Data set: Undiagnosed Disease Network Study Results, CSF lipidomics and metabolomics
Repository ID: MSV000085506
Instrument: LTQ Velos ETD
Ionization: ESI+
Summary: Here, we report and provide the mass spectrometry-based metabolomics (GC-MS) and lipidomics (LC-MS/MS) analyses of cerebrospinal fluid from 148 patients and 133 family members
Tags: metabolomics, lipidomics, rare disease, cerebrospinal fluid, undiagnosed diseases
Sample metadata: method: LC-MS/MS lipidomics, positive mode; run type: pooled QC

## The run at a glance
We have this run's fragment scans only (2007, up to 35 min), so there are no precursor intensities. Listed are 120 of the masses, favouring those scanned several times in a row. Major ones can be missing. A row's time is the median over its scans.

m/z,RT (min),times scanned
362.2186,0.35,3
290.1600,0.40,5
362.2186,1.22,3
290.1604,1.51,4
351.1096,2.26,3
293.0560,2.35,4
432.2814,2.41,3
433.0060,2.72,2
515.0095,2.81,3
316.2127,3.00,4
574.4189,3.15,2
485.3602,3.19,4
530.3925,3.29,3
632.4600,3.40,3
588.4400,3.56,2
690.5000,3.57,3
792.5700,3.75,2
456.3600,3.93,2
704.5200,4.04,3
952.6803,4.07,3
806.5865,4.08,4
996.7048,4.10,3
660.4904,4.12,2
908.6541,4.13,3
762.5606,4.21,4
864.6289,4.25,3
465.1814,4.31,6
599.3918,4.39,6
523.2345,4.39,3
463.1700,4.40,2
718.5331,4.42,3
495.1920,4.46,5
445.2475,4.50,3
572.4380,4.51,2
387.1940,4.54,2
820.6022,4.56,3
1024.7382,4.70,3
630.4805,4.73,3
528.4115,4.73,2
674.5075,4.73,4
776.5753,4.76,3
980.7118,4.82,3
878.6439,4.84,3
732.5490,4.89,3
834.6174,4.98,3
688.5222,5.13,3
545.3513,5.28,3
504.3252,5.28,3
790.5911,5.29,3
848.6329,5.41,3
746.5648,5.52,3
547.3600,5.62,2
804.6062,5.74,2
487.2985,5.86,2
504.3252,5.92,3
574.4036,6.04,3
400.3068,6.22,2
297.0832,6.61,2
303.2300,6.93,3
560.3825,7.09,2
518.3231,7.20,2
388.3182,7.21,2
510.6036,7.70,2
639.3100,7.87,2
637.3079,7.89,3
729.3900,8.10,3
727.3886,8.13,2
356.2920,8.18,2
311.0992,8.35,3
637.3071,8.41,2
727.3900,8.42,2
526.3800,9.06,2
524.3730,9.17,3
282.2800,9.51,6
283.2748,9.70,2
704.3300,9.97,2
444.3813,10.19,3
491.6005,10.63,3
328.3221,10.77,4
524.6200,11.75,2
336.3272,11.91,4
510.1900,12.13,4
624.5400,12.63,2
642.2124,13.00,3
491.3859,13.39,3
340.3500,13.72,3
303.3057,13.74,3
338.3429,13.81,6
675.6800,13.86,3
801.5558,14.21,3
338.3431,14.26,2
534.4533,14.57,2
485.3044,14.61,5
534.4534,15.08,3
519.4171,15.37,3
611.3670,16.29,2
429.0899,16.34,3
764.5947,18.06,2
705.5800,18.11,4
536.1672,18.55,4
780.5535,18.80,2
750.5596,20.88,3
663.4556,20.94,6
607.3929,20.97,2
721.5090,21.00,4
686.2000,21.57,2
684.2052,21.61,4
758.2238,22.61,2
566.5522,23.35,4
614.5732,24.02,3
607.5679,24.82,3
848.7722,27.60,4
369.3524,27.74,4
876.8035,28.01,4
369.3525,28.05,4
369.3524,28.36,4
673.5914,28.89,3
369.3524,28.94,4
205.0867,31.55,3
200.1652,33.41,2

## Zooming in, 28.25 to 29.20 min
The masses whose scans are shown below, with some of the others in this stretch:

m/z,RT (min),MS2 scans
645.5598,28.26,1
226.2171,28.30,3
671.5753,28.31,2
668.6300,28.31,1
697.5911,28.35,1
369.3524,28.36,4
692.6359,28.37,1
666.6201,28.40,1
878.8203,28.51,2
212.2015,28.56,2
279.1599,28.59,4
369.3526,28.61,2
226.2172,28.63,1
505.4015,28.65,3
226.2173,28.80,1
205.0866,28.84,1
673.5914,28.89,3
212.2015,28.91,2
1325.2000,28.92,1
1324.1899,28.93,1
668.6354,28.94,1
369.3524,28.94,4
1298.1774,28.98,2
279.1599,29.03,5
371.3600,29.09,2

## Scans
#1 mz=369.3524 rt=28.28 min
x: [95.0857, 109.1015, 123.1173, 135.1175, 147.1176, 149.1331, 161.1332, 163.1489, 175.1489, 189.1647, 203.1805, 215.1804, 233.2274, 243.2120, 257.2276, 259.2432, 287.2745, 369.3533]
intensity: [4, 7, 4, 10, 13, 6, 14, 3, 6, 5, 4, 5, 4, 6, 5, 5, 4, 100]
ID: The ion is C27H45+. Confidence 1.00. Class: Steroids and steroid derivatives.
Assigned peaks: 95.0857 = C7H11+; 109.1015 = C8H13+; 123.1173 = C9H15+; 135.1175 = C10H15+; 147.1176 = C11H15+; 149.1331 = C11H17+; 161.1332 = C12H17+; 163.1489 = C12H19+; 175.1489 = C13H19+; 189.1647 = C14H21+; 203.1805 = C15H23+; 215.1804 = C16H23+; 233.2274 = C17H29+; 243.2120 = C18H27+; 257.2276 = C19H29+; 259.2432 = C19H31+; 287.2745 = C21H35+ (C6H10 lost); 369.3533 = C27H45+ (precursor)

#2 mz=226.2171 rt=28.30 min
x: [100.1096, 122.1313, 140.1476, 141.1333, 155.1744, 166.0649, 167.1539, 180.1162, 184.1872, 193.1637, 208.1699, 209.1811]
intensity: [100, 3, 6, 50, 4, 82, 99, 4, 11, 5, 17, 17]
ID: Tentative composition C14H28NO+. This scan alone may not settle the call.

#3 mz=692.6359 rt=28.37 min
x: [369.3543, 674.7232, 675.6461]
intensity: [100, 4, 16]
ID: Lipid CE 20:3 (C47H78O2, [M+NH4]+); chains and positions are not fixed. Confidence 0.91.
Assigned peaks: 369.3543 = C27H45+

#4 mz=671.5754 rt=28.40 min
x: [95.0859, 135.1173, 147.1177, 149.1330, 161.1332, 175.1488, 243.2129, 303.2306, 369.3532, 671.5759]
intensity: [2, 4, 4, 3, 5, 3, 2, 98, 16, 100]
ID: Tentatively the lipid CE 18:2 (C45H76O2, [M+Na]+). Confidence 0.58.
Assigned peaks: 147.1177 = C11H15+; 161.1332 = C12H17+; 303.2306 = C18H32NaO2+; 369.3532 = C27H45+; 671.5759 = C45H76NaO2+ (precursor)

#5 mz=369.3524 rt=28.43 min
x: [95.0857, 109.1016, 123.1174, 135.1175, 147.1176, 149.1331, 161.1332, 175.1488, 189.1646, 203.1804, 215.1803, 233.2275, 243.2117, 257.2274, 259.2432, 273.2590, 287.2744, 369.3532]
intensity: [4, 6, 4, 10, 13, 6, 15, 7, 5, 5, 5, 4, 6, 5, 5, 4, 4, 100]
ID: The ion is C27H45+. Confidence 1.00.
Assigned peaks: 95.0857 = C7H11+; 109.1016 = C8H13+; 123.1174 = C9H15+; 135.1175 = C10H15+; 147.1176 = C11H15+; 149.1331 = C11H17+; 161.1332 = C12H17+; 175.1488 = C13H19+; 189.1646 = C14H21+; 203.1804 = C15H23+; 215.1803 = C16H23+; 233.2275 = C17H29+; 243.2117 = C18H27+; 257.2274 = C19H29+; 259.2432 = C19H31+; 273.2590 = C20H33+ (C7H12 lost); 287.2744 = C21H35+ (C6H10 lost); 369.3532 = C27H45+ (precursor)

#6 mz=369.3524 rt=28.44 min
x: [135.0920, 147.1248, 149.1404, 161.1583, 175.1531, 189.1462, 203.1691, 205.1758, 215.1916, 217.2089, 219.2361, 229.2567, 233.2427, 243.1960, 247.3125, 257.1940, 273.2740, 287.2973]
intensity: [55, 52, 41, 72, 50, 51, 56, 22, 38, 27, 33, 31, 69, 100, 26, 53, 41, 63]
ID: The ion is C27H45+. This scan alone may not settle the call. Much of the strong signal is not assigned to this ion.

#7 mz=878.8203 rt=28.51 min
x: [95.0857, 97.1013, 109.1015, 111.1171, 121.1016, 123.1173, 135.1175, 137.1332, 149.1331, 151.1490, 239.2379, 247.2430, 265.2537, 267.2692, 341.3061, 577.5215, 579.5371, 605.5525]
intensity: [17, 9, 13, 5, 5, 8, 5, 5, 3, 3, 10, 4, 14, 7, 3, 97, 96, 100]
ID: triacylglycerol; TG 52:1; C55H104O6; [M+NH4]+.
Assigned peaks: 95.0857 = C7H11+; 97.1013 = C7H13+; 109.1015 = C8H13+; 111.1171 = C8H15+; 121.1016 = C9H13+; 123.1173 = C9H15+; 135.1175 = C10H15+; 137.1332 = C10H17+; 239.2379 = C16H31O+; 247.2430 = C18H31+; 265.2537 = C18H33O+; 267.2692 = C18H35O+; 577.5215 = C37H69O4+; 579.5371 = C37H71O4+; 605.5525 = C39H73O4+

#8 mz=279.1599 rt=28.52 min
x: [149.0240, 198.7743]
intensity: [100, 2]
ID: Likely formula C16H22O4 ([M+H]+, ion C16H23O4+). Confidence 0.78.
Chance of each structure for C16H22O4 [M+H]+: 30% Dibutyl phthalate, CCCCOC(=O)c1ccccc1C(=O)OCCCC; 7% Diisobutyl phthalate, CC(C)COC(=O)c1ccccc1C(=O)OCC(C)C; 7% Octyl hydrogen phthalate, CCCCCCCCOC(=O)c1ccccc1C(=O)O; 56% none of these
Assigned peaks: 149.0240 = C8H5O3+

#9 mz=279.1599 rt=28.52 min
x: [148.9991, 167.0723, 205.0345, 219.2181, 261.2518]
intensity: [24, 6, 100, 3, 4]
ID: The ion is C16H23O4+. This scan alone may not settle the call. Much of the strong signal is not assigned to this ion.

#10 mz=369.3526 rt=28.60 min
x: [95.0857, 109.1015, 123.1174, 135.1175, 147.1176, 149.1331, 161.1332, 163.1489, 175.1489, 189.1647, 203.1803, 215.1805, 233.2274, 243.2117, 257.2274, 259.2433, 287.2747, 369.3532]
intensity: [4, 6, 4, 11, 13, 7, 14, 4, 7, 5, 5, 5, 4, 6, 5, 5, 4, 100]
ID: The ion is C27H45+. Confidence 1.00.
Assigned peaks: 95.0857 = C7H11+; 109.1015 = C8H13+; 123.1174 = C9H15+; 135.1175 = C10H15+; 147.1176 = C11H15+; 149.1331 = C11H17+; 161.1332 = C12H17+; 163.1489 = C12H19+; 175.1489 = C13H19+; 189.1647 = C14H21+; 203.1803 = C15H23+; 215.1805 = C16H23+; 233.2274 = C17H29+; 243.2117 = C18H27+; 257.2274 = C19H29+; 259.2433 = C19H31+; 287.2747 = C21H35+ (C6H10 lost); 369.3532 = C27H45+ (precursor)

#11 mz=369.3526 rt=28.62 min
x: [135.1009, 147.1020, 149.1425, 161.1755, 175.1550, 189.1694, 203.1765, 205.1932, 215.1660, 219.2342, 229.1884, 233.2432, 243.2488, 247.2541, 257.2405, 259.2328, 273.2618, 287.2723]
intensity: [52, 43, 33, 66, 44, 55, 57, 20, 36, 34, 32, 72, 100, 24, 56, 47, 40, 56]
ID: Tentative composition C27H45+. This scan alone may not settle the call. Much of the strong signal is not assigned to this ion.

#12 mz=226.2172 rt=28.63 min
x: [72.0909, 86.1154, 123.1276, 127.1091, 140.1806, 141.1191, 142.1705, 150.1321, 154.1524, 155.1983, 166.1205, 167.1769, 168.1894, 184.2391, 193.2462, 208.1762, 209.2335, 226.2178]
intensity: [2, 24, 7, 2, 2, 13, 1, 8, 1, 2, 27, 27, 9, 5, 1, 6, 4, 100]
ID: Tentative composition C14H28NO+. This scan alone may not settle the call.

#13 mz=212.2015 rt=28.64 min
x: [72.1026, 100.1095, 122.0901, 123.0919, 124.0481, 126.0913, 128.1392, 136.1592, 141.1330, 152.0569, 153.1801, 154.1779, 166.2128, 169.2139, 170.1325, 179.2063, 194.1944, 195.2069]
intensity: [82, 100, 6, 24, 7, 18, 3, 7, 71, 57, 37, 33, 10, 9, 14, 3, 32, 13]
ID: Tentative composition C13H26NO+. This scan alone may not settle the call.

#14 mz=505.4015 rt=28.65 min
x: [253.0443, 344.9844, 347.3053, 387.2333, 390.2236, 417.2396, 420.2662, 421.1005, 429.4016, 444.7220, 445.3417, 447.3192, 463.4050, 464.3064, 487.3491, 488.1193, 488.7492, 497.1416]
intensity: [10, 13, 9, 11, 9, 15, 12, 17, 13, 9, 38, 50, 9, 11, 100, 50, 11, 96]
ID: Tentative composition C30H53N2O4+. This scan alone may not settle the call.

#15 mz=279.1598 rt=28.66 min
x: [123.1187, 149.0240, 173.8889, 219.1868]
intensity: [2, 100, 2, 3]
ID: [M+H]+ of C16H22O4; a weak lead is Dibutyl phthalate, CCCCOC(=O)c1ccccc1C(=O)OCCCC or something close to it. Confidence 0.52.
Chance of each structure for C16H22O4 [M+H]+: 36% Dibutyl phthalate, CCCCOC(=O)c1ccccc1C(=O)OCCCC; 9% Diisobutyl phthalate, CC(C)COC(=O)c1ccccc1C(=O)OCC(C)C; 7% Octyl hydrogen phthalate, CCCCCCCCOC(=O)c1ccccc1C(=O)O; 48% none of these
Assigned peaks: 149.0240 = C8H5O3+

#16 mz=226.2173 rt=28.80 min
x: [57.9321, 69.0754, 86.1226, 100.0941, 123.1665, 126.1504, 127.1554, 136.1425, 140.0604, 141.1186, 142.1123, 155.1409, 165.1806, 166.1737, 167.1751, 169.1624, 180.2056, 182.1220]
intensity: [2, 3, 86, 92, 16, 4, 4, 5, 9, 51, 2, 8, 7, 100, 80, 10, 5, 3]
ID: Tentative composition C14H28NO+. This scan alone may not settle the call.

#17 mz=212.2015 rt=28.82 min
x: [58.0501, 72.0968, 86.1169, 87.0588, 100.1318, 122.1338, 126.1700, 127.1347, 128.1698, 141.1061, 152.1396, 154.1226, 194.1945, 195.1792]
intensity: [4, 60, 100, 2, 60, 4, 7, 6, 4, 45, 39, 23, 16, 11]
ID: Tentative composition C13H26NO+.

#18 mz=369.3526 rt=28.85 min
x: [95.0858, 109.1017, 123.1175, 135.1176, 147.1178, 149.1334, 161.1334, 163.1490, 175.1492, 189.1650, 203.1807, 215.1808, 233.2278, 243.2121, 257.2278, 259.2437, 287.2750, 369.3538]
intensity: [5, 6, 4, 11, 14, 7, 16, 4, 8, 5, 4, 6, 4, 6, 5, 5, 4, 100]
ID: The ion is C27H45+. Confidence 1.00. Class: Steroids and steroid derivatives.
Assigned peaks: 95.0858 = C7H11+; 109.1017 = C8H13+; 123.1175 = C9H15+; 135.1176 = C10H15+; 147.1178 = C11H15+; 149.1334 = C11H17+; 161.1334 = C12H17+; 163.1490 = C12H19+; 175.1492 = C13H19+; 189.1650 = C14H21+; 203.1807 = C15H23+; 215.1808 = C16H23+; 233.2278 = C17H29+; 243.2121 = C18H27+; 257.2278 = C19H29+; 259.2437 = C19H31+; 287.2750 = C21H35+ (C6H10 lost); 369.3538 = C27H45+ (precursor)

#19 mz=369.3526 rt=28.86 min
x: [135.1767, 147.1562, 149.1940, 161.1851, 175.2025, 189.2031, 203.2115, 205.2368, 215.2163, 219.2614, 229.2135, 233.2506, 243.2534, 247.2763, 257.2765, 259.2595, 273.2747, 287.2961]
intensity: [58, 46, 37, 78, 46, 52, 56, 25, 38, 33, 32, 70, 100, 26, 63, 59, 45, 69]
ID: The ion is C27H45+. This scan alone may not settle the call. Much of the strong signal is not assigned to this ion.

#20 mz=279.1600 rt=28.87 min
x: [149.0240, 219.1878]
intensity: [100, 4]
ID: Likely formula C16H22O4 ([M+H]+, ion C16H23O4+). Confidence 0.78.
Chance of each structure for C16H22O4 [M+H]+: 30% Dibutyl phthalate, CCCCOC(=O)c1ccccc1C(=O)OCCCC; 7% Diisobutyl phthalate, CC(C)COC(=O)c1ccccc1C(=O)OCC(C)C; 7% Octyl hydrogen phthalate, CCCCCCCCOC(=O)c1ccccc1C(=O)O; 56% none of these
Assigned peaks: 149.0240 = C8H5O3+

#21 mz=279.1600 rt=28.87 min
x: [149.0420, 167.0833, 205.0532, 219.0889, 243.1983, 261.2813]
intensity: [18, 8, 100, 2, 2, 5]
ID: The ion is C16H23O4+. This scan alone may not settle the call. Much of the strong signal is not assigned to this ion.

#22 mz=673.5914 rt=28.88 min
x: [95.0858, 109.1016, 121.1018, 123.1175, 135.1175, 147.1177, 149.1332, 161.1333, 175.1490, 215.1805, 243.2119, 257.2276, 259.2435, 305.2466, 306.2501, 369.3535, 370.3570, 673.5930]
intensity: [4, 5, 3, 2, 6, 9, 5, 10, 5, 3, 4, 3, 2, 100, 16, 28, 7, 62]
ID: Likely formula C45H78O2 ([M+Na]+, ion C45H78NaO2+). Confidence 0.97.
Assigned peaks: 95.0858 = C7H11+; 109.1016 = C8H13+; 135.1175 = C10H15+; 147.1177 = C11H15+; 149.1332 = C11H17+; 161.1333 = C12H17+; 175.1490 = C13H19+; 305.2466 = C18H34NaO2+; 369.3535 = C27H45+; 673.5930 = C45H78NaO2+ (precursor)

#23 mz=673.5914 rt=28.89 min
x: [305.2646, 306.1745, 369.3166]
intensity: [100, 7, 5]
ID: The ion is C45H78NaO2+. This scan alone may not settle the call. Much of the strong signal is not assigned to this ion.

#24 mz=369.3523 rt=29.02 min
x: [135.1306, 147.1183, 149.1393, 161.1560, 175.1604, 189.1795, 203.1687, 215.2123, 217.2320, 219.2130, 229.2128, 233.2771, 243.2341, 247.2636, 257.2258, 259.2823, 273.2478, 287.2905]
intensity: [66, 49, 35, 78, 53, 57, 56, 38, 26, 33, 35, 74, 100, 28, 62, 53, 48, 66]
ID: The ion is C27H45+. This scan alone may not settle the call. Much of the strong signal is not assigned to this ion.

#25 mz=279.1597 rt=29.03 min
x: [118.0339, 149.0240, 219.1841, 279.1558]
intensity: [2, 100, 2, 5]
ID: Likely formula C16H22O4 ([M+H]+, ion C16H23O4+). Confidence 0.96.
Chance of each structure for C16H22O4 [M+H]+: 35% Dibutyl phthalate, CCCCOC(=O)c1ccccc1C(=O)OCCCC; 7% Diisobutyl phthalate, CC(C)COC(=O)c1ccccc1C(=O)OCC(C)C; 6% Octyl hydrogen phthalate, CCCCCCCCOC(=O)c1ccccc1C(=O)O; 52% none of these
Assigned peaks: 149.0240 = C8H5O3+

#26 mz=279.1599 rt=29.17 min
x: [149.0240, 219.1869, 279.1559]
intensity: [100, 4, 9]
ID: Likely formula C16H22O4 ([M+H]+, ion C16H23O4+). Confidence 0.78.
Chance of each structure for C16H22O4 [M+H]+: 30% Dibutyl phthalate, CCCCOC(=O)c1ccccc1C(=O)OCCCC; 8% Diisobutyl phthalate, CC(C)COC(=O)c1ccccc1C(=O)OCC(C)C; 7% Octyl hydrogen phthalate, CCCCCCCCOC(=O)c1ccccc1C(=O)O; 55% none of these
Assigned peaks: 149.0240 = C8H5O3+

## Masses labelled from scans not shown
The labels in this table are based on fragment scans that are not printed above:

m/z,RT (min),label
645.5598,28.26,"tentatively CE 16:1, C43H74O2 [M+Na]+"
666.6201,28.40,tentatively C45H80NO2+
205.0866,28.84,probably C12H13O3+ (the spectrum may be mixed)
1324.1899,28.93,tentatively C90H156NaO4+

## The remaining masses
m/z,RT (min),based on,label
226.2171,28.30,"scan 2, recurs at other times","tentatively C14H28NO+ (perhaps background, or a peak's tail)"
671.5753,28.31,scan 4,"tentatively CE 18:2, C45H76O2 [M+Na]+"
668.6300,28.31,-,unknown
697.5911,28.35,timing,probably [M+Na]+ of the molecule that gives 692.6359 (CE 20:3)
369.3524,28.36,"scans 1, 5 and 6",C27H45+
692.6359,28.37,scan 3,"CE 20:3, C47H78O2 [M+NH4]+"
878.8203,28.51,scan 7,"TG 52:1, C55H104O6 [M+NH4]+"
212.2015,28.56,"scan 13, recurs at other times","tentatively C13H26NO+ (perhaps background, or a peak's tail)"
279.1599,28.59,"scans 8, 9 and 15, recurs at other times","tentatively Dibutyl phthalate or an isomer, C16H22O4 [M+H]+, usually a lab contaminant (perhaps background, or a peak's tail)"
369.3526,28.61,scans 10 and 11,C27H45+
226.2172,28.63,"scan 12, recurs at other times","tentatively C14H28NO+ (perhaps background, or a peak's tail)"
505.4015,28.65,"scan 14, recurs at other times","tentatively C30H53N2O4+ (perhaps background, or a peak's tail)"
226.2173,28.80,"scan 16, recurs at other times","tentatively C14H28NO+ (perhaps background, or a peak's tail)"
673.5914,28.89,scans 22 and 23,probably C45H78O2 [M+Na]+
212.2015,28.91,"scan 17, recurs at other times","tentatively C13H26NO+ (perhaps background, or a peak's tail)"
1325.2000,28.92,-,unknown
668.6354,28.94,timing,probably [M+NH4]+ of the molecule that gives 673.5914 (C45H78O2)
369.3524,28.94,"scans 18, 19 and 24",C27H45+
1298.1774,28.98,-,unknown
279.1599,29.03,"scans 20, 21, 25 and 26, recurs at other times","probably C16H22O4 [M+H]+ (perhaps background, or a peak's tail)"
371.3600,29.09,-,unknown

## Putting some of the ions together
- At 28.37 min, 2 masses probably come from one molecule, CE 20:3 (C47H78O2): 692.6359 [M+NH4]+ and 697.5911 [M+Na]+.
- At 28.89 min, 2 masses probably come from one molecule, C45H78O2: 673.5914 [M+Na]+ and 668.6354 [M+NH4]+.